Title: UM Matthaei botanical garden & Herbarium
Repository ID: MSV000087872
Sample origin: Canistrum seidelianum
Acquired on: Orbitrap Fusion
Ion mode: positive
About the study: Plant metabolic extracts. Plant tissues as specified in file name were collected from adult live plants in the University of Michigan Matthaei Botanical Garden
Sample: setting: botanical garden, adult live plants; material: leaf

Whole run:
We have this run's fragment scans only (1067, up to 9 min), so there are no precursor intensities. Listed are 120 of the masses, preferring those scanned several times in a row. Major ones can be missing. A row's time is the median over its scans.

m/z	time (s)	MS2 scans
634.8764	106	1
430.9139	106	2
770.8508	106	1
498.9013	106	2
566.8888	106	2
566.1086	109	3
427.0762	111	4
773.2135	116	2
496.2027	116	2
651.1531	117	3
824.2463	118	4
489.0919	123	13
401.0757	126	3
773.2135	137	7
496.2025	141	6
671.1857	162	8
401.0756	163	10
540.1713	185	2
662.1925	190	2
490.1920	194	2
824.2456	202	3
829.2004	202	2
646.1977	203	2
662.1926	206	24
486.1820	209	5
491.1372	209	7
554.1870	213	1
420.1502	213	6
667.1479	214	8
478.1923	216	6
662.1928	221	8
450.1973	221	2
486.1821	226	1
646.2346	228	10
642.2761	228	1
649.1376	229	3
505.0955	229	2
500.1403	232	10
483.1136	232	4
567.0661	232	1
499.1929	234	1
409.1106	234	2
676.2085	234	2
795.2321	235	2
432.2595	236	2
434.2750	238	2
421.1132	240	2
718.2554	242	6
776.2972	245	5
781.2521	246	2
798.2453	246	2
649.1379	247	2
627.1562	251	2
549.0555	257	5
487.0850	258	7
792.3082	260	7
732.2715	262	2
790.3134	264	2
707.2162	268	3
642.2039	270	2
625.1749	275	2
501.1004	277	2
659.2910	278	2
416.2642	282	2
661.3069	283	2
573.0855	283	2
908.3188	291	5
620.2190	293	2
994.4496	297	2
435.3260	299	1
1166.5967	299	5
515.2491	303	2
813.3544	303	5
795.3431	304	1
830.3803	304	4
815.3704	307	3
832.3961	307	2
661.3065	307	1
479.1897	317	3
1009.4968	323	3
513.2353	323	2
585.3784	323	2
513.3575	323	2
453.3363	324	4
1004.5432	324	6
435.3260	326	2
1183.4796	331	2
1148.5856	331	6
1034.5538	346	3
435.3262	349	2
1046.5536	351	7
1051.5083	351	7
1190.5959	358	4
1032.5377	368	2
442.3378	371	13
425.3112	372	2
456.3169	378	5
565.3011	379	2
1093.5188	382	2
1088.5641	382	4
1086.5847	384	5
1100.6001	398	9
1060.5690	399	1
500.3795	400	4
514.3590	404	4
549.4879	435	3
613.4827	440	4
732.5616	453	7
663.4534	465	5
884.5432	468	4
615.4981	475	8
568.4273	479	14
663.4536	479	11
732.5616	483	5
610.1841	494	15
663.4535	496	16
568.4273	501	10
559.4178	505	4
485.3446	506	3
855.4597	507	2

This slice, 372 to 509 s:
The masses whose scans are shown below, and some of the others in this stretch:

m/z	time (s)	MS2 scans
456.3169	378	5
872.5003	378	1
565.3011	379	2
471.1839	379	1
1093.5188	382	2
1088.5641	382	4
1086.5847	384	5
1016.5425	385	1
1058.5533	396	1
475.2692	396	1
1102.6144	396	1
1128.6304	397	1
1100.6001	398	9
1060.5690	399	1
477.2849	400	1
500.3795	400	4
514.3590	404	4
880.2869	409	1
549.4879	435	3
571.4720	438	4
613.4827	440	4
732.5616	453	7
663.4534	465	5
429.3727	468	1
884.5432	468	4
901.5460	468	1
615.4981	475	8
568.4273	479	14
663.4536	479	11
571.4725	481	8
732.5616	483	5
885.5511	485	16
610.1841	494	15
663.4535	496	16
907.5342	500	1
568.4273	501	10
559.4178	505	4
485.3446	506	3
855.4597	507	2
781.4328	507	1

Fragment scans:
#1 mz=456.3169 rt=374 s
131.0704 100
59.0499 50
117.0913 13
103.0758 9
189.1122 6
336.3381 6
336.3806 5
C21H46NO9+; most likely C21H42O9 as [M+NH4]+. No structure assigned. Likely class: Organooxygen compounds.
Peak assignments: m/z 59.0499 C3H7O+; m/z 103.0758 C5H11O2+; m/z 117.0913 C6H13O2+; m/z 131.0704 C6H11O3+; m/z 189.1122 C9H17O4+
Structure candidates for C21H42O9 [M+NH4]+, most likely first: CC(O)COC(C)COC(C)COC(C)COC(C)COC(C)COC(C)C(=O)O (in silico) (0.15); CC(O)COC(C)COC(C)COC(C)COC(C)COC(C)COCCC(=O)O (0.05); not listed (0.80)

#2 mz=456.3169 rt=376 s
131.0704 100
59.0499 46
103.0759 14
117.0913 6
C21H46NO9+; most likely C21H42O9 as [M+NH4]+. No structure assigned. Likely class: Organooxygen compounds.
Peak assignments: m/z 59.0499 C3H7O+; m/z 103.0759 C5H11O2+; m/z 117.0913 C6H13O2+; m/z 131.0704 C6H11O3+
Structure candidates for C21H42O9 [M+NH4]+, most likely first: CC(O)COC(C)COC(C)COC(C)COC(C)COC(C)COC(C)C(=O)O (in silico) (0.15); CC(O)COC(C)COC(C)COC(C)COC(C)COC(C)COCCC(=O)O (0.05); not listed (0.80)

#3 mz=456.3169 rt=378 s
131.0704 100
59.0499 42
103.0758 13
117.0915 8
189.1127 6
C21H46NO9+; most likely C21H42O9 as [M+NH4]+. No structure assigned. Likely class: Organooxygen compounds.
Peak assignments: m/z 59.0499 C3H7O+; m/z 103.0758 C5H11O2+; m/z 117.0915 C6H13O2+; m/z 131.0704 C6H11O3+; m/z 189.1127 C9H17O4+
Structure candidates for C21H42O9 [M+NH4]+, most likely first: CC(O)COC(C)COC(C)COC(C)COC(C)COC(C)COC(C)C(=O)O (in silico) (0.15); CC(O)COC(C)COC(C)COC(C)COC(C)COC(C)COCCC(=O)O (0.05); not listed (0.80)

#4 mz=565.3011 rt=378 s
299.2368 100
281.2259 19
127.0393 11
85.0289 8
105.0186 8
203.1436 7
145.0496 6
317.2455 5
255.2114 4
C30H45O10+; most likely C30H44O10 as [M+H]+. No structure assigned. Likely class: Steroids and steroid derivatives.
Peak assignments: m/z 85.0289 C4H5O2+; m/z 105.0186 C3H5O4+; m/z 127.0393 C6H7O3+; m/z 145.0496 C6H9O4+; m/z 203.1436 C14H19O+; m/z 255.2114 C19H27+; m/z 281.2259 C21H29+; m/z 299.2368 C21H31O+
Structure candidates for C30H44O10 [M+H]+, most likely first: CC(=O)C1CCC2C3CC=C4CC(OC5OC(COC(=O)CC(=O)O)C(O)C(O)C5O)CCC4(C)C3CCC12C (in silico) (0.19); not listed (0.81)

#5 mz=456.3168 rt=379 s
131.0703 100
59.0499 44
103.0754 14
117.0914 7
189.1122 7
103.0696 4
C21H46NO9+; most likely C21H42O9 as [M+NH4]+. No structure assigned.
Peak assignments: m/z 59.0499 C3H7O+; m/z 103.0754 C5H11O2+; m/z 117.0914 C6H13O2+; m/z 131.0703 C6H11O3+; m/z 189.1122 C9H17O4+
Structure candidates for C21H42O9 [M+NH4]+, most likely first: CC(O)COC(C)COC(C)COC(C)COC(C)COC(C)COC(C)C(=O)O (in silico) (0.15); CC(O)COC(C)COC(C)COC(C)COC(C)COC(C)COCCC(=O)O (0.05); not listed (0.80)

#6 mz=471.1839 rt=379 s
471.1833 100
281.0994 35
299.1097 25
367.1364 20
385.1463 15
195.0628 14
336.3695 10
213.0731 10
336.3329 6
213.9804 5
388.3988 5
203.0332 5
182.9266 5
[M+Na]+ of C20H32O11, probably CC(O)CC(=O)OC(C)CC(=O)OC(C)CC(=O)OC(C)CC(=O)OC(C)CC(=O)O. Likely class: Carboxylic acids and derivatives.
Peak assignments: m/z 195.0628 C8H12NaO4+; m/z 203.0332 C11H7O4+; m/z 213.0731 C8H14NaO5+; m/z 281.0994 C12H18NaO6+ loss of C8H14O5; m/z 299.1097 C12H20NaO7+ loss of C8H12O4; m/z 367.1364 C16H24NaO8+ loss of C4H8O3; m/z 385.1463 C16H26NaO9+ loss of C4H6O2; m/z 471.1833 C20H32NaO11+ precursor
Structure candidates for C20H32O11 [M+Na]+, most likely first: CC(O)CC(=O)OC(C)CC(=O)OC(C)CC(=O)OC(C)CC(=O)OC(C)CC(=O)O (0.76); not listed (0.24)

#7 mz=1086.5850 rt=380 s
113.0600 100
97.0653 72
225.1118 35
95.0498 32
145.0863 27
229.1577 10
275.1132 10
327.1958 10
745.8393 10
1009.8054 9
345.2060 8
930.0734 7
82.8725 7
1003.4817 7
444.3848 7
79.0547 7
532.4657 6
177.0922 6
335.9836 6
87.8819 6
C54H88NO21+; most likely C54H84O21 as [M+NH4]+. No structure assigned. Likely class: Organooxygen compounds.
Peak assignments: m/z 79.0547 C6H7+; m/z 95.0498 C6H7O+; m/z 97.0653 C6H9O+; m/z 113.0600 C6H9O2+; m/z 145.0863 C7H13O3+; m/z 225.1118 C12H17O4+; m/z 229.1577 C16H21O+; m/z 275.1132 C12H19O7+; m/z 327.1958 C21H27O3+; m/z 335.9836 C9H6NO13+; m/z 345.2060 C21H29O4+; m/z 444.3848 C29H50NO2+
Structure candidates for C54H84O21 [M+NH4]+, most likely first: COC1CC(OC2CC3=CCC4C(=O)C(C)(c5ccoc5C)CCC4C3(C)CC2O)OC(C)C1OC1CC(O)C(OC2CC(OC)C(OC3CC(OC)C(OC4OC(CO)C(O)C(O)C4O)C(C)O3)C(C)O2)C(C)O1 (in silico) (0.06); COC1CC(OC2C(C)OC(OC3CC4=CCC5C(=O)C(C)(c6ccoc6C)CCC5C4(C)CC3O)CC2OC)OC(C)C1OC1CC(O)C(OC2CC(OC)C(OC3OC(CO)C(O)C(O)C3O)C(C)O2)C(C)O1 (in silico) (0.04); not listed (0.90)

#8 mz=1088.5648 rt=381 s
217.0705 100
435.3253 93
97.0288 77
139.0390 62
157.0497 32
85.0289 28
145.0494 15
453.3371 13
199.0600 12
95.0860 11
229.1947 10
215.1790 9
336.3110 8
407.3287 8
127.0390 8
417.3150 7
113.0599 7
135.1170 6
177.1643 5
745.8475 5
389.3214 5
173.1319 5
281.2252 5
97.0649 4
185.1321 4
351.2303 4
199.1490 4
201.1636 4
C53H86NO22+; most likely C53H82O22 as [M+NH4]+. No structure assigned. Likely class: Steroids and steroid derivatives.
Peak assignments: m/z 85.0289 C4H5O2+; m/z 95.0860 C7H11+; m/z 97.0288 C5H5O2+; m/z 97.0649 C6H9O+; m/z 113.0599 C6H9O2+; m/z 127.0390 C6H7O3+; m/z 135.1170 C10H15+; m/z 139.0390 C7H7O3+; m/z 145.0494 C6H9O4+; m/z 157.0497 C7H9O4+; m/z 173.1319 C13H17+; m/z 177.1643 C13H21+; m/z 185.1321 C14H17+; m/z 199.0600 C9H11O5+; m/z 199.1490 C15H19+; m/z 201.1636 C15H21+; m/z 215.1790 C16H23+; m/z 217.0705 C9H13O6+; m/z 229.1947 C17H25+; m/z 281.2252 C21H29+; m/z 351.2303 C24H31O2+; m/z 389.3214 C29H41+; m/z 417.3150 C30H41O+; m/z 435.3253 C30H43O2+; m/z 453.3371 C30H45O3+

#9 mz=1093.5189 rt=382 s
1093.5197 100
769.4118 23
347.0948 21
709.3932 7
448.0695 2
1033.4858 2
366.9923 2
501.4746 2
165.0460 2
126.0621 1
Elutes with scan 8, and together they fit one molecule, C53H82O22, as [M+NH4]+ there and [M+Na]+ here. So this ion is probably C53H82NaO22+.
Peak assignments: m/z 347.0948 C12H20NaO10+; m/z 769.4118 C41H62NaO12+; m/z 1093.5197 C53H82NaO22+ precursor

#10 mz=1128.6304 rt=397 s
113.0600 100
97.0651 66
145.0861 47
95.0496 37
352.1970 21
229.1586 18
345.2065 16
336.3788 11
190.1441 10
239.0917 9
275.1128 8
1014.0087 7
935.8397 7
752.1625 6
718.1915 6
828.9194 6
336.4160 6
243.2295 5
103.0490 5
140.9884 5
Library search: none. Formula: undetermined. Low-mass fragments fit 145.0861 C7H13O3+, 113.0600 C6H9O2+, 97.0651 C6H9O+, 95.0496 C6H7O+.

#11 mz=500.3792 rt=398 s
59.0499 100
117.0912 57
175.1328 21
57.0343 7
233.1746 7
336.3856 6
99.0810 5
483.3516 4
[M+NH4]+ of C24H50O9, probably PPG (8), CC(O)COC(C)COC(C)COC(C)COC(C)COC(C)COC(C)COC(C)CO. Likely class: Organooxygen compounds.
Peak assignments: m/z 57.0343 C3H5O+; m/z 59.0499 C3H7O+; m/z 99.0810 C6H11O+; m/z 117.0912 C6H13O2+; m/z 175.1328 C9H19O3+; m/z 233.1746 C12H25O4+; m/z 483.3516 C24H51O9+ loss of NH3
Structure candidates for C24H50O9 [M+NH4]+, most likely first: PPG (8), CC(O)COC(C)COC(C)COC(C)COC(C)COC(C)COC(C)COC(C)CO (0.72); CC(O)COC(C)COC(C)COC(C)COCC(C)OCC(C)OCC(C)OCC(C)O (0.06); not listed (0.22)

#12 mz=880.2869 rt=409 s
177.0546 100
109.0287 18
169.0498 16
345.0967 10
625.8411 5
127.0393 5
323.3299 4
[M+NH4]+ of C40H46O21; a weak lead is COc1cc(C=CC(=O)OCC2OC(COC(C)=O)(OC3OC(COC(C)=O)C(O)C(OC(C)=O)C3OC(C)=O)C(OC(=O)C=Cc3ccc(O)c(OC)c3)C2O)ccc1O or something close to it. Likely class: Carboxylic acids and derivatives.
Peak assignments: m/z 109.0287 C6H5O2+; m/z 127.0393 C6H7O3+; m/z 169.0498 C8H9O4+; m/z 177.0546 C10H9O3+; m/z 345.0967 C18H17O7+

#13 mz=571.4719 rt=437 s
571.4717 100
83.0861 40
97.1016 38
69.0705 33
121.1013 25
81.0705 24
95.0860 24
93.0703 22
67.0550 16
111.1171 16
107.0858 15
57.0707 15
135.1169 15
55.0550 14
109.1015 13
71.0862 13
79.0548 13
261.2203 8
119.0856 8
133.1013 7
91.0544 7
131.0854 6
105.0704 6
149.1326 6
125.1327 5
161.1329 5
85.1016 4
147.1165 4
Tentative composition C35H64NaO4+. This ion alone may not settle the call.
Peak assignments: m/z 55.0550 C4H7+; m/z 57.0707 C4H9+; m/z 67.0550 C5H7+; m/z 69.0705 C5H9+; m/z 71.0862 C5H11+; m/z 79.0548 C6H7+; m/z 81.0705 C6H9+; m/z 83.0861 C6H11+; m/z 85.1016 C6H13+; m/z 91.0544 C7H7+; m/z 93.0703 C7H9+; m/z 95.0860 C7H11+; m/z 97.1016 C7H13+; m/z 105.0704 C8H9+; m/z 107.0858 C8H11+; m/z 109.1015 C8H13+; m/z 111.1171 C8H15+; m/z 119.0856 C9H11+; m/z 121.1013 C9H13+; m/z 125.1327 C9H17+; m/z 131.0854 C10H11+; m/z 133.1013 C10H13+; m/z 135.1169 C10H15+; m/z 147.1165 C11H15+; m/z 149.1326 C11H17+; m/z 161.1329 C12H17+; m/z 571.4717 C35H64NaO4+ precursor

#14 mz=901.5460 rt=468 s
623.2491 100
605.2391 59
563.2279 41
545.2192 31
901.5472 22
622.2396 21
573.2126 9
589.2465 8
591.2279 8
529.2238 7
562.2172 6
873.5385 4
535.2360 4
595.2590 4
Tentative composition C55H73N4O7+.
Peak assignments: m/z 535.2360 C32H31N4O4+; m/z 545.2192 C33H29N4O4+; m/z 563.2279 C33H31N4O5+; m/z 573.2126 C34H29N4O5+; m/z 589.2465 C35H33N4O5+; m/z 605.2391 C35H33N4O6+; m/z 622.2396 C35H34N4O7+•; m/z 623.2491 C35H35N4O7+; m/z 901.5472 C55H73N4O7+ precursor
Structure candidates for C55H72N4O7 [M+H]+, most likely first: C=CC1=C(C)C2=NC1=CC1=NC(=C(CC)C1=CO)C=c1[nH]c3c(c1C)C(=O)C(O)(C(=O)OC)C=3C1=NC(=C2)C(C)C1CCC(=O)OCC=C(C)CCCC(C)CCCC(C)CCCC(C)C (0.50); not listed (0.50)

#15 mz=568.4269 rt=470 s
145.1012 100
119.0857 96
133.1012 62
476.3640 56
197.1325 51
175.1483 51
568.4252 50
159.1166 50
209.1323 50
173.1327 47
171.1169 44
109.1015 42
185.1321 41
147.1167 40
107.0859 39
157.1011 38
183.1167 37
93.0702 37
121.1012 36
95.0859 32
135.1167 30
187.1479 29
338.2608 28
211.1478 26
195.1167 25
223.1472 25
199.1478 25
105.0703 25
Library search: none. Formula candidates: C36H59NO2P+, score 0.10. Low-mass fragments fit 173.1327 C13H17+, 171.1169 C13H15+, 159.1166 C12H15+, 157.1011 C12H13+, 147.1167 C11H15+, 145.1012 C11H13+, 135.1167 C10H15+, 133.1012 C10H13+, 121.1012 C9H13+, 119.0857 C9H11+, 109.1015 C8H13+, 107.0859 C8H11+, 105.0703 C8H9+, 95.0859 C7H11+, 93.0702 C7H9+.

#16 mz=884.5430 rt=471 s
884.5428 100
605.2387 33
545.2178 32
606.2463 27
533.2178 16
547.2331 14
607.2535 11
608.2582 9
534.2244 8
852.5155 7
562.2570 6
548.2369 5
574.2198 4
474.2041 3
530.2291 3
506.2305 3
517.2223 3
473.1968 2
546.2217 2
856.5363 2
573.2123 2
Tentative composition C55H71N4O6+. What was isolated is the M+1 isotope of that ion.

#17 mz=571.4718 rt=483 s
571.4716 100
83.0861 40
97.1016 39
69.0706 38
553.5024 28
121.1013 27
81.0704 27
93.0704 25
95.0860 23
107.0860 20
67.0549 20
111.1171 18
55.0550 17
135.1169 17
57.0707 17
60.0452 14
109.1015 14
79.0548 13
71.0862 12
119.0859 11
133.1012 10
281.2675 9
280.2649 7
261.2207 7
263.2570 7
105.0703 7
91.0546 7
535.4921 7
Tentative composition C37H63O4+.
Peak assignments: m/z 55.0550 C4H7+; m/z 57.0707 C4H9+; m/z 67.0549 C5H7+; m/z 69.0706 C5H9+; m/z 71.0862 C5H11+; m/z 79.0548 C6H7+; m/z 81.0704 C6H9+; m/z 83.0861 C6H11+; m/z 91.0546 C7H7+; m/z 93.0704 C7H9+; m/z 95.0860 C7H11+; m/z 97.1016 C7H13+; m/z 105.0703 C8H9+; m/z 107.0860 C8H11+; m/z 109.1015 C8H13+; m/z 111.1171 C8H15+; m/z 119.0859 C9H11+; m/z 121.1013 C9H13+; m/z 133.1012 C10H13+; m/z 135.1169 C10H15+; m/z 261.2207 C18H29O+; m/z 571.4716 C37H63O4+ precursor

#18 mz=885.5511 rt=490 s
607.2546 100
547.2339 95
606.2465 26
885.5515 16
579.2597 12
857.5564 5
[M+H]+ of C55H72N4O6; a weak lead is Pheophytin-b, C=Cc1c(C)c2cc3nc(c4c5[nH]c(cc6nc(cc1[nH]2)C(C=O)=C6CC)c(C)c5C(=O)C4C(=O)OC)C(CCC(=O)OCC=C(C)CCCC(C)CCCC(C)CCCC(C)C)C3C or something close to it. Likely class: Tetrapyrroles and derivatives.
Peak assignments: m/z 547.2339 C33H31N4O4+; m/z 579.2597 C34H35N4O5+; m/z 606.2465 C35H34N4O6+•; m/z 607.2546 C35H35N4O6+; m/z 857.5564 C54H73N4O5+ loss of CO; m/z 885.5515 C55H73N4O6+ precursor

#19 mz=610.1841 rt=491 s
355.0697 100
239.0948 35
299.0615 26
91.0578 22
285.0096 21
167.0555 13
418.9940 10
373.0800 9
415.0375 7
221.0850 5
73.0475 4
Reads as siloxane background ion.

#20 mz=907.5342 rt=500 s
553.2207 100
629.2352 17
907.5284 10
Tentative composition C55H72N4NaO6+.
Peak assignments: m/z 553.2207 C33H30N4NaO3+; m/z 629.2352 C35H34N4NaO6+; m/z 907.5284 C55H72N4NaO6+ precursor

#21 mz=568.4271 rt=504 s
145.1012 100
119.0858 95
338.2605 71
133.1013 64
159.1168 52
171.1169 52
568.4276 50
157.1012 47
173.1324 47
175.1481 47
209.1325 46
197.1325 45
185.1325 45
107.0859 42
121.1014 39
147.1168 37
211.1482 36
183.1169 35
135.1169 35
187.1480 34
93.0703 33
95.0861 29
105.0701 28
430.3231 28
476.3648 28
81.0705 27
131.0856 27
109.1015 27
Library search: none. Formula candidates: C36H59NO2P+, score 0.12. Low-mass fragments fit 173.1324 C13H17+, 171.1169 C13H15+, 159.1168 C12H15+, 157.1012 C12H13+, 147.1168 C11H15+, 145.1012 C11H13+, 135.1169 C10H15+, 133.1013 C10H13+, 131.0856 C10H11+, 121.1014 C9H13+, 119.0858 C9H11+, 109.1015 C8H13+, 107.0859 C8H11+, 105.0701 C8H9+, 95.0861 C7H11+, 93.0703 C7H9+, 81.0705 C6H9+.

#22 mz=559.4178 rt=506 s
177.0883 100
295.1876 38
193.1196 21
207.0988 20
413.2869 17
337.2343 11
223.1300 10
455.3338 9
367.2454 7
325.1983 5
Tentative composition C27H55N6O6+.
Peak assignments: m/z 177.0883 C7H9N6+; m/z 193.1196 C8H13N6+; m/z 337.2343 C15H33N2O6+; m/z 413.2869 C19H37N6O4+ loss of C8H18O2; m/z 455.3338 C22H43N6O4+ loss of C5H12O2
Structure candidates for C27H54N6O6 [M+H]+, most likely first: CC(C)OCN(COC(C)C)c1nc(N(COC(C)C)COC(C)C)nc(N(COC(C)C)COC(C)C)n1 (0.45); not listed (0.55)

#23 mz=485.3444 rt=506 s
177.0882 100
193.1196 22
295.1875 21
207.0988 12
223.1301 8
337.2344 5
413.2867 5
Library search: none. Formula candidates: C25H50NaO7+, score 0.40.

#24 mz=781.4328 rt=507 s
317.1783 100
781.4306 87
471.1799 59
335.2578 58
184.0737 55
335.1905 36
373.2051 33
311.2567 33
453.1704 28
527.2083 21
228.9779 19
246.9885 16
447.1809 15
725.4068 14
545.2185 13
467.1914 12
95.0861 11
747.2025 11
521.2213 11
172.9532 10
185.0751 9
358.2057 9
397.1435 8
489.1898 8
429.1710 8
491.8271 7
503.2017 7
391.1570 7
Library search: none. Formula: undetermined. Low-mass fragments fit 95.0861 C7H11+.

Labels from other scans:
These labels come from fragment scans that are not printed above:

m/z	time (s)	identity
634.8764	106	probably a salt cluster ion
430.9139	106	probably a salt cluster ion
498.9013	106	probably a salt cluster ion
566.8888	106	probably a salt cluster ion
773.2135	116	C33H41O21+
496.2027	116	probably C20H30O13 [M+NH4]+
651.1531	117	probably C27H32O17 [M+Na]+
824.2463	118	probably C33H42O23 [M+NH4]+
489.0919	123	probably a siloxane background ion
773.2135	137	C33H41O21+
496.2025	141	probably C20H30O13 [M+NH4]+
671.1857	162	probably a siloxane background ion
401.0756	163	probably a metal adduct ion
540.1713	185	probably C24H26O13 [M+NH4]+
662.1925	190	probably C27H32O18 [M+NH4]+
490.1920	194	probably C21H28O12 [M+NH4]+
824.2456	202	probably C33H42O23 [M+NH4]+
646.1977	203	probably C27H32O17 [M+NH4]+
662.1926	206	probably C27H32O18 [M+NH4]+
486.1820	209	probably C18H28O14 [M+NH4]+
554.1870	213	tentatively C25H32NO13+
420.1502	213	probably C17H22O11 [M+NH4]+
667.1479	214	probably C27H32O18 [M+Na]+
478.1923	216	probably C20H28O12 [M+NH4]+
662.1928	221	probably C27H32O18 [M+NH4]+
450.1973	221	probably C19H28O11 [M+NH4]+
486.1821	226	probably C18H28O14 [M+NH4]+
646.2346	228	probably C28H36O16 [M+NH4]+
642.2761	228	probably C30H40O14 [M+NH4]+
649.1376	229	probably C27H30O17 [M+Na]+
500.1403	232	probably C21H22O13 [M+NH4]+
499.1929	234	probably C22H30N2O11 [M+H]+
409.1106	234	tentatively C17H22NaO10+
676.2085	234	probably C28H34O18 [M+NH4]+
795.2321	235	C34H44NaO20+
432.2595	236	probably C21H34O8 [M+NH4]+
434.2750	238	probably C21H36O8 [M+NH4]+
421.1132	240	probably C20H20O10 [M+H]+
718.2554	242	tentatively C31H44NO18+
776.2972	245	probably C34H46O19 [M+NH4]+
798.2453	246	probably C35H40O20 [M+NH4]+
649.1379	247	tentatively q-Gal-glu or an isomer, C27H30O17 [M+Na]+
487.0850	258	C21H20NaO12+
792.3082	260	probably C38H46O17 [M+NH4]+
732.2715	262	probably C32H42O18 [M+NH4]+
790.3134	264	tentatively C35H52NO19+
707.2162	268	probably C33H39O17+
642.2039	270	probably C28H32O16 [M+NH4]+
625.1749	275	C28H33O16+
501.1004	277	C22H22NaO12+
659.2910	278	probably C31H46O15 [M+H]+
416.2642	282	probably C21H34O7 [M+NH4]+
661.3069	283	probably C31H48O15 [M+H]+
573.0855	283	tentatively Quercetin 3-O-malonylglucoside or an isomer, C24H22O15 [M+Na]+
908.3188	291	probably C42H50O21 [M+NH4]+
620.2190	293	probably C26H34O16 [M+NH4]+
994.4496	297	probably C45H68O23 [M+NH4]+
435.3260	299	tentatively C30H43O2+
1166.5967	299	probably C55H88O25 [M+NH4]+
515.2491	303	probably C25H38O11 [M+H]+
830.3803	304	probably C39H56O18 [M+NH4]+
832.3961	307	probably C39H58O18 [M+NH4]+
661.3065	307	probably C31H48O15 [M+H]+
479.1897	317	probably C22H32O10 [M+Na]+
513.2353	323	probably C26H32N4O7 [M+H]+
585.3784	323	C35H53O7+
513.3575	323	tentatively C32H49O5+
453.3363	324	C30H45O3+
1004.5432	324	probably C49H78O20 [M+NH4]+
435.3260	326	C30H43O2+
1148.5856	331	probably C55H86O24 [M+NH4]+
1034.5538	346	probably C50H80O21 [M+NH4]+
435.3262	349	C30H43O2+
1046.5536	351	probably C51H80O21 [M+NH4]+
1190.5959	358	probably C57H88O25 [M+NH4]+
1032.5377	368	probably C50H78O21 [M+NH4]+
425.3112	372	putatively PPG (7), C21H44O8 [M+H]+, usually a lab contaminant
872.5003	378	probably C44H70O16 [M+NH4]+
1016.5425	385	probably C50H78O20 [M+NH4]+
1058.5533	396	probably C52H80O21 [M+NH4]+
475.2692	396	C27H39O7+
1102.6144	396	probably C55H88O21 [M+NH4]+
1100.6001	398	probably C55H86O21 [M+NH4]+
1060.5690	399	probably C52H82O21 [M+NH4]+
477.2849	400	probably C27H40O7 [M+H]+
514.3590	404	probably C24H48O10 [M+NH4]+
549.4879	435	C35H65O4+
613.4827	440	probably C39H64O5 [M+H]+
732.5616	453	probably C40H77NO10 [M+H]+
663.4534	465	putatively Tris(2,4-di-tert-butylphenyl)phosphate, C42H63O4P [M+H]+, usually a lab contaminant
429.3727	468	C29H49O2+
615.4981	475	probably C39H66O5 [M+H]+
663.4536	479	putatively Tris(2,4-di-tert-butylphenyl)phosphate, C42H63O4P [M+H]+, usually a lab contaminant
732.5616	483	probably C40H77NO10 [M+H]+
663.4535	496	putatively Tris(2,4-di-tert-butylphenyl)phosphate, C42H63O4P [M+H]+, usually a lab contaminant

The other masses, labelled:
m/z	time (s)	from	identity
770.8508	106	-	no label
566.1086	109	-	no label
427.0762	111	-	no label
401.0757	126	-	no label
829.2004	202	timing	probably [M+Na]+ of the molecule that gives 824.2456 (C33H42O23)
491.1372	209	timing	probably [M+Na]+ of the molecule that gives 486.1820 (C18H28O14)
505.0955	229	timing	probably [M+Na]+ of the molecule that gives 500.1403 (C21H22O13)
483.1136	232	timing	probably [M+H]+ of the molecule that gives 500.1403 (C21H22O13)
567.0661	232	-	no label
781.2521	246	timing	probably [M+Na]+ of the molecule that gives 776.2972 (C34H46O19)
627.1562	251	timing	probably [M+H]+ of the molecule that gives 649.1379 (tentatively q-Gal-glu or an isomer)
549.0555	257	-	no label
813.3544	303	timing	probably [M+H]+ of the molecule that gives 830.3803 (C39H56O18)
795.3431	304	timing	probably [M+H-H2O]+ of the molecule that gives 830.3803 (C39H56O18)
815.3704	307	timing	probably [M+H]+ of the molecule that gives 832.3961 (C39H58O18)
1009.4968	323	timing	probably [M+Na]+ of the molecule that gives 1004.5432 (C49H78O20)
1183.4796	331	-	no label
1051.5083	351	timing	probably [M+Na]+ of the molecule that gives 1046.5536 (C51H80O21)
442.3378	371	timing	probably [M+NH4]+ of the molecule that gives 425.3112 (putatively PPG (7)), usually a lab contaminant
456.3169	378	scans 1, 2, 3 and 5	probably C21H42O9 [M+NH4]+
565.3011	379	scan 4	probably C30H44O10 [M+H]+
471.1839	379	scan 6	likely CC(O)CC(=O)OC(C)CC(=O)OC(C)CC(=O)OC(C)CC(=O)OC(C)CC(=O)O, C20H32O11 [M+Na]+
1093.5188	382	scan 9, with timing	probably [M+Na]+ of the molecule that gives 1088.5641 (C53H82O22)
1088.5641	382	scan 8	probably C53H82O22 [M+NH4]+
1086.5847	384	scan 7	probably C54H84O21 [M+NH4]+
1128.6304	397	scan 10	no label
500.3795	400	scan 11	likely PPG (8), C24H50O9 [M+NH4]+, usually a lab contaminant
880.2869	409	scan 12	tentatively COc1cc(C=CC(=O)OCC2OC(COC(C)=O)(OC3OC(COC(C)=O)C(O)C(OC(C)=O)C3OC(C)=O)C(OC(=O)C=Cc3ccc(O)c(OC)c3)C2O)ccc1O or an isomer, C40H46O21 [M+NH4]+
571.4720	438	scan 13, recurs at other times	tentatively C35H64NaO4+ (perhaps background, or a peak's tail)
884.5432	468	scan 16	perhaps an isotope peak of C55H71N4O6+
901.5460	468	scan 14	tentatively C55H73N4O7+
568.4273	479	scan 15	no label
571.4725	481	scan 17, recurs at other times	tentatively C37H63O4+ (perhaps background, or a peak's tail)
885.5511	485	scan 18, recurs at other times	tentatively Pheophytin-b or an isomer, C55H72N4O6 [M+H]+ (perhaps background, or a peak's tail)
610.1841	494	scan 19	probably a siloxane background ion
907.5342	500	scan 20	tentatively C55H72N4NaO6+
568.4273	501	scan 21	no label
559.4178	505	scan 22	tentatively C27H55N6O6+
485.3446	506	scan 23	no label
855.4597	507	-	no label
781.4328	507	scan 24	no label

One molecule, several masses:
- At 202 s, 2 masses probably come from one molecule, C33H42O23: 824.2456 [M+NH4]+ and 829.2004 [M+Na]+.
- At 209 s, 2 masses probably come from one molecule, C18H28O14: 486.1820 [M+NH4]+ and 491.1372 [M+Na]+.
- At 232 s, 3 masses probably come from one molecule, C21H22O13: 500.1403 [M+NH4]+, 483.1136 [M+H]+ and 505.0955 [M+Na]+.
- At 245 s, 2 masses probably come from one molecule, C34H46O19: 776.2972 [M+NH4]+ and 781.2521 [M+Na]+.
- At 247 s, 2 masses probably come from one molecule, tentatively q-Gal-glu or an isomer (C27H30O17): 649.1379 [M+Na]+ and 627.1562 [M+H]+.
- At 304 s, 3 masses probably come from one molecule, C39H56O18: 830.3803 [M+NH4]+, 813.3544 [M+H]+ and 795.3431 [M+H-H2O]+.
- At 307 s, 2 masses probably come from one molecule, C39H58O18: 832.3961 [M+NH4]+ and 815.3704 [M+H]+.
- At 324 s, 2 masses probably come from one molecule, C49H78O20: 1004.5432 [M+NH4]+ and 1009.4968 [M+Na]+.
- At 351 s, 2 masses probably come from one molecule, C51H80O21: 1046.5536 [M+NH4]+ and 1051.5083 [M+Na]+.
- At 372 s, 2 masses probably come from one molecule, putatively PPG (7) (C21H44O8), usually a lab contaminant: 425.3112 [M+H]+ and 442.3378 [M+NH4]+.
- At 382 s, 2 masses probably come from one molecule, C53H82O22: 1088.5641 [M+NH4]+ and 1093.5188 [M+Na]+.